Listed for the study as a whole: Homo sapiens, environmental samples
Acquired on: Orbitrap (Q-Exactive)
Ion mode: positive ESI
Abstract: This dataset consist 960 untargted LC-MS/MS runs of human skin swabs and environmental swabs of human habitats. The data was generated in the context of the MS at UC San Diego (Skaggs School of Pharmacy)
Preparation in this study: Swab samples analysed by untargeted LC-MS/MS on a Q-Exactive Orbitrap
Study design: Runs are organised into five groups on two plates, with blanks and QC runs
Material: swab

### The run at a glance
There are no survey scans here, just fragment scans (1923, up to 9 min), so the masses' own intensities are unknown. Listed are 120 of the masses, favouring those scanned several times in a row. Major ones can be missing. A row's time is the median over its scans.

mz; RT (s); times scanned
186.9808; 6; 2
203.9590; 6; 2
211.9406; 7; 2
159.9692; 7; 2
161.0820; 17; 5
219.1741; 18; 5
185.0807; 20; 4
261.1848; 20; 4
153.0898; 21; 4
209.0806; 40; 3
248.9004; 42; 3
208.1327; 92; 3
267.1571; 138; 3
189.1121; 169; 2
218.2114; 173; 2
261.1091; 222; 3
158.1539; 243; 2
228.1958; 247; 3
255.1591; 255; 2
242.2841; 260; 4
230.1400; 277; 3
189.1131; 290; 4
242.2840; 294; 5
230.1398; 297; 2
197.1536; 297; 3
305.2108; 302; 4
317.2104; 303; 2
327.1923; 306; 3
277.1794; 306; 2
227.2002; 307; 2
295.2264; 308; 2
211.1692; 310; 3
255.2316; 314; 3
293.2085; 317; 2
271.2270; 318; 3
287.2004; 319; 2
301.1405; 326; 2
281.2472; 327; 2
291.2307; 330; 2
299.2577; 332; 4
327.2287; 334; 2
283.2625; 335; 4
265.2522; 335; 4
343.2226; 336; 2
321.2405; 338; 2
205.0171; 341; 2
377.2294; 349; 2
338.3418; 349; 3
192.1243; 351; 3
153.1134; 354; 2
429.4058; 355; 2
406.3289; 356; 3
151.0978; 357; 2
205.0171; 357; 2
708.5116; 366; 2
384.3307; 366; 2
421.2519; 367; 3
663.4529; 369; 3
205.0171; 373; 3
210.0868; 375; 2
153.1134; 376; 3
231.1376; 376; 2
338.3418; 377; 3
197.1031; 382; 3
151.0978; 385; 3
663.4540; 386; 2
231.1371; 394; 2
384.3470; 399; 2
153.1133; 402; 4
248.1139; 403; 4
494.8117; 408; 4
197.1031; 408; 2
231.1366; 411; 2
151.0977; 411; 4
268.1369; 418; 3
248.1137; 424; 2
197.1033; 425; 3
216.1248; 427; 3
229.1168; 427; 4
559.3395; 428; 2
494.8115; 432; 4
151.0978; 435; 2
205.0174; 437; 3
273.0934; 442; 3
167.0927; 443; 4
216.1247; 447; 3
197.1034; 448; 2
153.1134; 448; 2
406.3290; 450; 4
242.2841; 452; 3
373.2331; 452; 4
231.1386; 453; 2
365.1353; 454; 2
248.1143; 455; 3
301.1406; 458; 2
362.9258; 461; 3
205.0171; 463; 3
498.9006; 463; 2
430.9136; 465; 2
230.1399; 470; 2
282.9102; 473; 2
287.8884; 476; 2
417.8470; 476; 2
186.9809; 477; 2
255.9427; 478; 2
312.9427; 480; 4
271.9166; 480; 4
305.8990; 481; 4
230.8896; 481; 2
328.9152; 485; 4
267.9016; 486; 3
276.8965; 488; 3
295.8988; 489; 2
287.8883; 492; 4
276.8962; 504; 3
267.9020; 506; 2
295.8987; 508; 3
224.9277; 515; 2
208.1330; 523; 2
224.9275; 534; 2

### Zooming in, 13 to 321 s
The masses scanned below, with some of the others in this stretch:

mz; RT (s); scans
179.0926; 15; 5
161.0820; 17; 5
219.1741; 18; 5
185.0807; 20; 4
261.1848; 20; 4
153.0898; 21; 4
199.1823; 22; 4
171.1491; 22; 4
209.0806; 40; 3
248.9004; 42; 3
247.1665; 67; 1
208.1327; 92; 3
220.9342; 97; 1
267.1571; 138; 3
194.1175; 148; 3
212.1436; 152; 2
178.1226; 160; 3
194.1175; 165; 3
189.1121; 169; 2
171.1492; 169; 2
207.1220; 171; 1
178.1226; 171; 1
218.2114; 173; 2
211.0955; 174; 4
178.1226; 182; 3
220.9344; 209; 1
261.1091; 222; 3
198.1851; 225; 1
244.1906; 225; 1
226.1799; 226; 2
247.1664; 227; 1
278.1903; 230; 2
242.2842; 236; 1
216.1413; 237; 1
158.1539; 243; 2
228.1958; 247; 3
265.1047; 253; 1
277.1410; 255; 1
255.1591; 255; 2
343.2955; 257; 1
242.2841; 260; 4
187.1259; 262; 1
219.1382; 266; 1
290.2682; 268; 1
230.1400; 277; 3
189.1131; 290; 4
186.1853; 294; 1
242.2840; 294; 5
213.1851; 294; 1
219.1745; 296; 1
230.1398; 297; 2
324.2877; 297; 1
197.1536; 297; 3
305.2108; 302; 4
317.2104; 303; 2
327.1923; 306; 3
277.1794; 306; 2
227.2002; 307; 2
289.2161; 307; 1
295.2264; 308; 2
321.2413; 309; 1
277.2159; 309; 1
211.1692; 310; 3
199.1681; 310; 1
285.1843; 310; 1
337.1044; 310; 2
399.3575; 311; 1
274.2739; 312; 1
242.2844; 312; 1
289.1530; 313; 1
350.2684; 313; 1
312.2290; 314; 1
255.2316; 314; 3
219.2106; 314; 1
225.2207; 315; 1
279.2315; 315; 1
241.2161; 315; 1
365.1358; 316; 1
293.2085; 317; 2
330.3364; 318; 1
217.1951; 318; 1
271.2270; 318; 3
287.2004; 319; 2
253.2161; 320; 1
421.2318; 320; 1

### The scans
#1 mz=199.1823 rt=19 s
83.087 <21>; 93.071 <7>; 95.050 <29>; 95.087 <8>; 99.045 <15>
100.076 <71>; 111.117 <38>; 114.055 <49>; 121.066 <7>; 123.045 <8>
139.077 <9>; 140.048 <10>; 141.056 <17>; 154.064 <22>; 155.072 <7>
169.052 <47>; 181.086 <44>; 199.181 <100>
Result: Small ions: 111.117 C8H15+, 100.076 C5H10NO+.

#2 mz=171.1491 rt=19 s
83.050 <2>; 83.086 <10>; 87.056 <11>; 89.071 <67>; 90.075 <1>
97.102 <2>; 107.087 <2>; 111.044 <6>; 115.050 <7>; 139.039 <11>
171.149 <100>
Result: C9H19N2O+; most likely C9H18N2O as [M+H]+. No structure assigned.
Annotated peaks: 83.086 C6H11+; 87.056 C3H7N2O+; 89.071 C3H9N2O+; 171.149 C9H19N2O+ precursor
Possible structures for C9H18N2O [M+H]+ (probability): 0.25 3-Cyclohexyl-1,1-dimethylurea, CN(C)C(=O)NC1CCCCC1; 0.05 1-Cyclohexyl-3-ethylurea, CCNC(=O)NC1CCCCC1; 0.70 not listed

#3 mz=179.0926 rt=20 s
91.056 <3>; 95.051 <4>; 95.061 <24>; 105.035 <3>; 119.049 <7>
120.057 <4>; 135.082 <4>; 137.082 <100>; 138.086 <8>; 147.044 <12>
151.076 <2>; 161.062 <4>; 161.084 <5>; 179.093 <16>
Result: C8H11N4O+; most likely C8H10N4O as [M+H]+. No structure assigned. This scan alone may not settle the call.
Annotated peaks: 95.061 C5H7N2+; 137.082 C6H9N4+; 147.044 C7H5N3O+•; 179.093 C8H11N4O+ precursor

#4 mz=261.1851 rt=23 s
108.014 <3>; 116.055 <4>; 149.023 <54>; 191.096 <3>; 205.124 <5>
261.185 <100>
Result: Tentative composition C17H25O2+. This scan alone may not settle the call.

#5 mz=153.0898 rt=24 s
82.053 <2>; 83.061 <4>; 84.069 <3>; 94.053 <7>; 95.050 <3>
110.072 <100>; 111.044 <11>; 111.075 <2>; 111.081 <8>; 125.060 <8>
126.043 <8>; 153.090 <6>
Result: C9H13O2+; most likely C9H12O2 as [M+H]+. No structure assigned.

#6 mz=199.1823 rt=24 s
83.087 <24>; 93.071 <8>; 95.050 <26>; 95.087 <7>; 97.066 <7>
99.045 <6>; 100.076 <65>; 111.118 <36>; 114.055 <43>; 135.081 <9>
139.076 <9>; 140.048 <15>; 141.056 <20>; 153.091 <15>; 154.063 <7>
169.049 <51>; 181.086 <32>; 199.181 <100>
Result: Small ions: 100.076 C5H10NO+.

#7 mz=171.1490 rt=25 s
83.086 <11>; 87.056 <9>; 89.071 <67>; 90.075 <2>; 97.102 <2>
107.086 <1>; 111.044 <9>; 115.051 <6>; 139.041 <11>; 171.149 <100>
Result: C9H19N2O+; most likely C9H18N2O as [M+H]+. No structure assigned.
Annotated peaks: 83.086 C6H11+; 87.056 C3H7N2O+; 89.071 C3H9N2O+; 171.149 C9H19N2O+ precursor
Possible structures for C9H18N2O [M+H]+ (probability): 0.25 3-Cyclohexyl-1,1-dimethylurea, CN(C)C(=O)NC1CCCCC1; 0.05 1-Cyclohexyl-3-ethylurea, CCNC(=O)NC1CCCCC1; 0.70 not listed

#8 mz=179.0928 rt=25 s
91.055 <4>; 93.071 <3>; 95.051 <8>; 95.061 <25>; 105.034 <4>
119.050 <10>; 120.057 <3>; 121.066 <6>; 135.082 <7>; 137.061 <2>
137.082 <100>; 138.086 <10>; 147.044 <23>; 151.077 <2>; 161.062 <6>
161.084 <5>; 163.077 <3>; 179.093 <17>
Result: Tentative composition C8H11N4O+. This scan alone may not settle the call.
Annotated peaks: 95.061 C5H7N2+; 137.082 C6H9N4+; 147.044 C7H5N3O+•; 179.093 C8H11N4O+ precursor

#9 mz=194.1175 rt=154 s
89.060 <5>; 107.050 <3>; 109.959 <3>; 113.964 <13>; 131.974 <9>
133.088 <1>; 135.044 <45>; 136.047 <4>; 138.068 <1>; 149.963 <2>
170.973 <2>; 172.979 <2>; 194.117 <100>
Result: The ion is C11H16NO2+.
Annotated peaks: 107.050 C7H7O+; 135.044 C8H7O2+; 194.117 C11H16NO2+ precursor

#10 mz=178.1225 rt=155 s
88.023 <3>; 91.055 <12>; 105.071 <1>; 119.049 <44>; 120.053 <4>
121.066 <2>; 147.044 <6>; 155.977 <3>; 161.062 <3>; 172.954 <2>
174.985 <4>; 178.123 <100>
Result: The ion is C11H16NO+.
Annotated peaks: 91.055 C7H7+; 119.049 C8H7O+; 178.123 C11H16NO+ precursor

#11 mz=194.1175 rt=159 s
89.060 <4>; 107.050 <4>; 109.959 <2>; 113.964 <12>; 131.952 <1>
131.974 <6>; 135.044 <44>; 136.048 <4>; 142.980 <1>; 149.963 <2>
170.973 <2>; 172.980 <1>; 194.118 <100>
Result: The ion is C11H16NO2+.
Annotated peaks: 107.050 C7H7O+; 135.044 C8H7O2+; 194.118 C11H16NO2+ precursor

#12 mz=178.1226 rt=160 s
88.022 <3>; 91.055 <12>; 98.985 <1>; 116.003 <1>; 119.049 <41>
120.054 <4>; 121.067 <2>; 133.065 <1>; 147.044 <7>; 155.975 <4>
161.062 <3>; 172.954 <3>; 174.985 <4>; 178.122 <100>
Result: The ion is C11H16NO+.
Annotated peaks: 91.055 C7H7+; 119.049 C8H7O+; 178.122 C11H16NO+ precursor

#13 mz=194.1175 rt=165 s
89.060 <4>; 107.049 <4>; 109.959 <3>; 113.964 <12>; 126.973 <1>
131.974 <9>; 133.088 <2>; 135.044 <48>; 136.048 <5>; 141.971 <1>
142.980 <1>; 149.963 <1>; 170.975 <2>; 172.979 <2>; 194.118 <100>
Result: The ion is C11H16NO2+.
Annotated peaks: 107.049 C7H7O+; 135.044 C8H7O2+; 194.118 C11H16NO2+ precursor

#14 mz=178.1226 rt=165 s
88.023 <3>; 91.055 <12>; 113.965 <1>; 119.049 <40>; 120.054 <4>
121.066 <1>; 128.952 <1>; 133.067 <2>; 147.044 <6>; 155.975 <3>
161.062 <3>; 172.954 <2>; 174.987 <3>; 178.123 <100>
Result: The ion is C11H16NO+.
Annotated peaks: 91.055 C7H7+; 119.049 C8H7O+; 178.123 C11H16NO+ precursor

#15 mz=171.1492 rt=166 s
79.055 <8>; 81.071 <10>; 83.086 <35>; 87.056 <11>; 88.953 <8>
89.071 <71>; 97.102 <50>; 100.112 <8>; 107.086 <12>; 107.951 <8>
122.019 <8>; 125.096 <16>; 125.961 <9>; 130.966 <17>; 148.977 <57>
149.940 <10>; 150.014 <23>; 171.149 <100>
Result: C9H19N2O+; most likely C9H18N2O as [M+H]+. No structure assigned.
Annotated peaks: 79.055 C6H7+; 81.071 C6H9+; 83.086 C6H11+; 87.056 C3H7N2O+; 89.071 C3H9N2O+; 97.102 C7H13+; 100.112 C6H14N+; 107.086 C8H11+; 125.096 C8H13O+; 171.149 C9H19N2O+ precursor
Possible structures for C9H18N2O [M+H]+ (probability): 0.13 1-Cyclohexyl-3-ethylurea, CCNC(=O)NC1CCCCC1; 0.87 not listed

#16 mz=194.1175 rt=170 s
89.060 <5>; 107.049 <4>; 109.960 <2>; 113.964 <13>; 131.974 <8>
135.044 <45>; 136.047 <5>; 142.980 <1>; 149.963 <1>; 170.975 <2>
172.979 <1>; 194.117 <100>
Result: The ion is C11H16NO2+.
Annotated peaks: 107.049 C7H7O+; 135.044 C8H7O2+; 194.117 C11H16NO2+ precursor

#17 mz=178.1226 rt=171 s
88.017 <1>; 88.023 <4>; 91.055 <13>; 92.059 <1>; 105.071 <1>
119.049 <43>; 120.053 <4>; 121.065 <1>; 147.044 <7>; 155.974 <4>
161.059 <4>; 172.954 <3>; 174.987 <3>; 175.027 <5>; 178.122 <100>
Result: The ion is C11H16NO+.
Annotated peaks: 91.055 C7H7+; 119.049 C8H7O+; 178.122 C11H16NO+ precursor

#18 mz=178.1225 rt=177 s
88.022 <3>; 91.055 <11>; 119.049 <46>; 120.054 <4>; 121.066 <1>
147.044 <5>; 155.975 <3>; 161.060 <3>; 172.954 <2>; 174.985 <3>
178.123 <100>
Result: The ion is C11H16NO+.
Annotated peaks: 91.055 C7H7+; 119.049 C8H7O+; 178.123 C11H16NO+ precursor

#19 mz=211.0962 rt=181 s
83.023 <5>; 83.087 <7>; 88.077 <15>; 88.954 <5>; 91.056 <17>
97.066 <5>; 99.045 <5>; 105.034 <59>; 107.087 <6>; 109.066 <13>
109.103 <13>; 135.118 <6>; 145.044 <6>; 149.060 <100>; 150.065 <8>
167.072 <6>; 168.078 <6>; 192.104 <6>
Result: C11H15O4+; most likely C11H14O4 as [M+H]+. No structure assigned. Likely class: Benzene and substituted derivatives.
Annotated peaks: 83.087 C6H11+; 99.045 C5H7O2+; 105.034 C7H5O+; 109.066 C7H9O+; 149.060 C9H9O2+; 167.072 C9H11O3+
Possible structures for C11H14O4 [M+H]+ (probability): 0.38 2-(2-Hydroxyethoxy)ethyl benzoate, O=C(OCCOCCO)c1ccccc1; 0.21 2-(methoxymethoxy)ethyl benzoate, COCOCCOC(=O)c1ccccc1; 0.41 not listed

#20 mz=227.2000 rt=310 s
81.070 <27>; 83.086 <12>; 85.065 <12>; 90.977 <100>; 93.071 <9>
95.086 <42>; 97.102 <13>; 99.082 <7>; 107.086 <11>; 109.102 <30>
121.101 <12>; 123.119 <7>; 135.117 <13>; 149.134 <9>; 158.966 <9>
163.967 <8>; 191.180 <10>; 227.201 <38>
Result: C14H27O2+; most likely C14H26O2 as [M+H]+. No structure assigned.
Annotated peaks: 81.070 C6H9+; 83.086 C6H11+; 85.065 C5H9O+; 95.086 C7H11+; 97.102 C7H13+; 107.086 C8H11+; 109.102 C8H13+; 121.101 C9H13+; 191.180 C14H23+; 227.201 C14H27O2+ precursor

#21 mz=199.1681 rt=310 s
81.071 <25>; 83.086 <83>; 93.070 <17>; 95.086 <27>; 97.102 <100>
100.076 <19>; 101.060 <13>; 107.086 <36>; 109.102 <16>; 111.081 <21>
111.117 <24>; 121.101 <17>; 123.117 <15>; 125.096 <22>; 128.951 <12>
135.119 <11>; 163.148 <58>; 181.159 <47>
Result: C12H23O2+; most likely C12H22O2 as [M+H]+. No structure assigned.
Annotated peaks: 81.071 C6H9+; 83.086 C6H11+; 93.070 C7H9+; 95.086 C7H11+; 97.102 C7H13+; 101.060 C5H9O2+; 107.086 C8H11+; 109.102 C8H13+; 111.081 C7H11O+; 111.117 C8H15+; 121.101 C9H13+; 123.117 C9H15+; 125.096 C8H13O+; 163.148 C12H19+; 181.159 C12H21O+

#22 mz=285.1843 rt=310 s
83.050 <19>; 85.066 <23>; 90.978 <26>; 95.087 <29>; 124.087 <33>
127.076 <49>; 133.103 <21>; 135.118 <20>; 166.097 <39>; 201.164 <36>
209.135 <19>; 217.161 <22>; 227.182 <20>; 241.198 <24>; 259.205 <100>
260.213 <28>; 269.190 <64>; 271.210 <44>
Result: Small ions: 127.076 C7H11O2+, 124.087 C6H10N3+.

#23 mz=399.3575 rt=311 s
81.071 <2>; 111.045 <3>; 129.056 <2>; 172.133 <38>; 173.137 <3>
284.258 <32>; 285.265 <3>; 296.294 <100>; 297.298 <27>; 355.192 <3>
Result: The ion is C23H47N2O3+.

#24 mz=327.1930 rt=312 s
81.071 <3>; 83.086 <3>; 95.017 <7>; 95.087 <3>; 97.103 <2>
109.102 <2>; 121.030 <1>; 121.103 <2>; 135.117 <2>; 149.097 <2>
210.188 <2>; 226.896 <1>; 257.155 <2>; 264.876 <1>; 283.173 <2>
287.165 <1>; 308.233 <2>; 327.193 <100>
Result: The ion is C19H28NaO3+. This ion alone may not settle the call.

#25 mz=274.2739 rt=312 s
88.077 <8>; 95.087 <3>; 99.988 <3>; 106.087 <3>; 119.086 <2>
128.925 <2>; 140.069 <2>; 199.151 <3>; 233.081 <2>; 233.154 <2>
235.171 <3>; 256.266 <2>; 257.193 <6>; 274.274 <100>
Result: The ion is C16H36NO2+.

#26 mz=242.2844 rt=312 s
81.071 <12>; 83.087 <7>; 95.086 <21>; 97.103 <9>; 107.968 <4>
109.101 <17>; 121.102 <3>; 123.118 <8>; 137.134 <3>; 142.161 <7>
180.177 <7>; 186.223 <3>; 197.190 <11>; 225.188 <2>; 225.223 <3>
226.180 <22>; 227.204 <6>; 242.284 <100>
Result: Tentative composition C16H36N+.

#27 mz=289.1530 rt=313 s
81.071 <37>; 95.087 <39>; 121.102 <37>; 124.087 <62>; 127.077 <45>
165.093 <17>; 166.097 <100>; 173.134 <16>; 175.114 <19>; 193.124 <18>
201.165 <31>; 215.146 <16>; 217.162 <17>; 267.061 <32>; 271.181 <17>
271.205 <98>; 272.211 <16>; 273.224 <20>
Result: Small ions: 124.087 C6H10N3+.

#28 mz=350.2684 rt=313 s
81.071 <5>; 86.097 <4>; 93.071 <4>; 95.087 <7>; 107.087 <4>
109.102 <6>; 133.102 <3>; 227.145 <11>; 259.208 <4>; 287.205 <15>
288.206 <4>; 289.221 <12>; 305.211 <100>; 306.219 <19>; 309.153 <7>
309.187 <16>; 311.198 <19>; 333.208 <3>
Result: Tentative composition C21H36NO3+.

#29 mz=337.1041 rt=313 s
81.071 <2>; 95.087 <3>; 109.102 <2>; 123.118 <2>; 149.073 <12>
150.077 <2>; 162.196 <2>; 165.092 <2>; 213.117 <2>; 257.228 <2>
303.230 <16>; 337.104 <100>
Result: Tentative composition C18H18NaO5+. This scan alone may not settle the call.

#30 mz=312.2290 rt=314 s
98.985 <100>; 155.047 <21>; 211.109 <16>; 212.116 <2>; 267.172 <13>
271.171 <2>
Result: C14H35NO4P+; most likely C14H31O4P as [M+NH4]+. No structure assigned.
Annotated peaks: 98.985 H4O4P+; 155.047 C4H12O4P+; 211.109 C8H20O4P+
Possible structures for C14H31O4P [M+NH4]+ (probability): 0.11 dibutyl hexyl phosphate, CCCCCCOP(=O)(OCCCC)OCCCC; 0.04 butyl ethyl octyl phosphate, CCCCCCCCOP(=O)(OCC)OCCCC; 0.85 not listed

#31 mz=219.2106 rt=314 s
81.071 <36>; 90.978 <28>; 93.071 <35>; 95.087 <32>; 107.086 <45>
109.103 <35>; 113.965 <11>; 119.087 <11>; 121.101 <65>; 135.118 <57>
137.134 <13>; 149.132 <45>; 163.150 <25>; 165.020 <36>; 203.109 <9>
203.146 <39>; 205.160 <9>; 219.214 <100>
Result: Tentative composition C16H27+. This scan alone may not settle the call.

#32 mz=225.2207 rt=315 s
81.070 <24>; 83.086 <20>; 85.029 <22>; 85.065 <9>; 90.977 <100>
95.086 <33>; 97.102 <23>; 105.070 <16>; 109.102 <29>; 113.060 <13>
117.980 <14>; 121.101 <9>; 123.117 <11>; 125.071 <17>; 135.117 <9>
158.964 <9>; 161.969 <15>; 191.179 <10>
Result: C15H29O+; most likely C15H28O as [M+H]+. No structure assigned.

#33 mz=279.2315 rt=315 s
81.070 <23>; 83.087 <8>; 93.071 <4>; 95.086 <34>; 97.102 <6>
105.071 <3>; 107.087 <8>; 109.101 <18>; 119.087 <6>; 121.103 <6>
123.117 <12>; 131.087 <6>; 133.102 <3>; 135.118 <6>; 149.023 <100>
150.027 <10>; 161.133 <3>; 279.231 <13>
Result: The ion is C18H31O2+. This scan alone may not settle the call.

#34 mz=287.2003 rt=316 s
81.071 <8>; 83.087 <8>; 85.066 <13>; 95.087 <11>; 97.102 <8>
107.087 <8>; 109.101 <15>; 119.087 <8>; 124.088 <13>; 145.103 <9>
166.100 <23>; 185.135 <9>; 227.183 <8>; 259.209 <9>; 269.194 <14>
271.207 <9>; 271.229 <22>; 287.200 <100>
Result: Tentative composition C19H27O2+. This scan alone may not settle the call.

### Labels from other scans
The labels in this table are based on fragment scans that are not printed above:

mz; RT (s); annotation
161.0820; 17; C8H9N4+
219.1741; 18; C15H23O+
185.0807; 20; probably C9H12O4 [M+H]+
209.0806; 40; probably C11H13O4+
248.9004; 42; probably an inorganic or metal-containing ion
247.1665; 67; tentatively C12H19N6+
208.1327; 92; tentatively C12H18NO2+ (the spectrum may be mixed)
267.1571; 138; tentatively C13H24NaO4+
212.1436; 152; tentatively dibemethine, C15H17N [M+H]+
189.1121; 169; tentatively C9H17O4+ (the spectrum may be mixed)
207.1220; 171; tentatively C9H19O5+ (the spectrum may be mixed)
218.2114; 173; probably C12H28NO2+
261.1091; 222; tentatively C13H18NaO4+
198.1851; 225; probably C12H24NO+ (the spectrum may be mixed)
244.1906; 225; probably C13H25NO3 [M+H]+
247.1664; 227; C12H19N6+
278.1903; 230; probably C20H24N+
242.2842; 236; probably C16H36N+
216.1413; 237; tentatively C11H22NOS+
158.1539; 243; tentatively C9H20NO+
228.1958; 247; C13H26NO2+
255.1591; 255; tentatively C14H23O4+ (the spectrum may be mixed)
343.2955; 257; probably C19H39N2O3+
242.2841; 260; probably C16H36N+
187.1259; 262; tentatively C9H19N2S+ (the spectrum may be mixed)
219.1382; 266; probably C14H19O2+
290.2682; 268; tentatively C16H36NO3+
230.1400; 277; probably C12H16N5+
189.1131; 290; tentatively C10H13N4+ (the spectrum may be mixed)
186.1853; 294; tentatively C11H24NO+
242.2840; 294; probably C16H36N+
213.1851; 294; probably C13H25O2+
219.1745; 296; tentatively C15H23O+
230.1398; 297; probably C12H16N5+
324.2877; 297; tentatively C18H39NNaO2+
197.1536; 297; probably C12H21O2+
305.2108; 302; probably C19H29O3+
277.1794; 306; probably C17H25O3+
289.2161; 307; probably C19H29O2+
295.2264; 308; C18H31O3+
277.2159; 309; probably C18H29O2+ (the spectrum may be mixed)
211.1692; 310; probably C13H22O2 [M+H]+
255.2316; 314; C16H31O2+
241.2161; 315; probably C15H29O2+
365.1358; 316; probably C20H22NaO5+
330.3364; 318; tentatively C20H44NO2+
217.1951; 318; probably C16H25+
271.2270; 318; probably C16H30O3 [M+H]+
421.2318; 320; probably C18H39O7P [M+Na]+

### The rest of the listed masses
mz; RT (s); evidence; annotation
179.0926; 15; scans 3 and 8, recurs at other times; probably C8H10N4O [M+H]+ (perhaps background, or a peak's tail)
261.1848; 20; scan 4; tentatively C17H25O2+
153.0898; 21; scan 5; probably C9H12O2 [M+H]+
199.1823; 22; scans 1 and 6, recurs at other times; not assigned (perhaps background, or a peak's tail)
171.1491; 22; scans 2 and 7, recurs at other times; probably C9H18N2O [M+H]+ (perhaps background, or a peak's tail)
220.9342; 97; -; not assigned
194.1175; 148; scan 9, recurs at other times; C11H16NO2+ (perhaps background, or a peak's tail)
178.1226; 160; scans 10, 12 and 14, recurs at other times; C11H16NO+ (perhaps background, or a peak's tail)
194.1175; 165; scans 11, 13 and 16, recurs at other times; C11H16NO2+ (perhaps background, or a peak's tail)
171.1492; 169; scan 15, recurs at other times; probably C9H18N2O [M+H]+ (perhaps background, or a peak's tail)
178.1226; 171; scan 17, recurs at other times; C11H16NO+ (perhaps background, or a peak's tail)
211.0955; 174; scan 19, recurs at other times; probably C11H14O4 [M+H]+ (perhaps background, or a peak's tail)
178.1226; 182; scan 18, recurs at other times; C11H16NO+ (perhaps background, or a peak's tail)
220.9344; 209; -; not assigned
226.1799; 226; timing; probably [M+H-H2O]+ of the molecule that gives 244.1906 (C13H25NO3)
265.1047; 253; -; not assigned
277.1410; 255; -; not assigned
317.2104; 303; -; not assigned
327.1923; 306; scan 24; probably C19H28NaO3+
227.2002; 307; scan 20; probably C14H26O2 [M+H]+
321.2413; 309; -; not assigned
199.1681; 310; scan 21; probably C12H22O2 [M+H]+
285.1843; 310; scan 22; not assigned
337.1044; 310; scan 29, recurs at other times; tentatively C18H18NaO5+ (perhaps background, or a peak's tail)
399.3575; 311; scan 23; probably C23H47N2O3+
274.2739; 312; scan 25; probably C16H36NO2+
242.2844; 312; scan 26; tentatively C16H36N+
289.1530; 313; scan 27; not assigned
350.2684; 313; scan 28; tentatively C21H36NO3+
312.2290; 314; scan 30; probably C14H31O4P [M+NH4]+
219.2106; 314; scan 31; tentatively C16H27+
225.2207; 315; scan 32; probably C15H28O [M+H]+
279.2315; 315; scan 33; probably C18H31O2+
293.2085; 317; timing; probably [M+Na]+ of the molecule that gives 271.2270 (C16H30O3)
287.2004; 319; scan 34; tentatively C19H27O2+
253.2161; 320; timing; probably [M+H-H2O]+ of the molecule that gives 271.2270 (C16H30O3)

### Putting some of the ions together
- At 225 s, 2 masses probably come from one molecule, C13H25NO3: 244.1906 [M+H]+ and 226.1799 [M+H-H2O]+.
- At 318 s, 3 masses probably come from one molecule, C16H30O3: 271.2270 [M+H]+, 293.2085 [M+Na]+ and 253.2161 [M+H-H2O]+.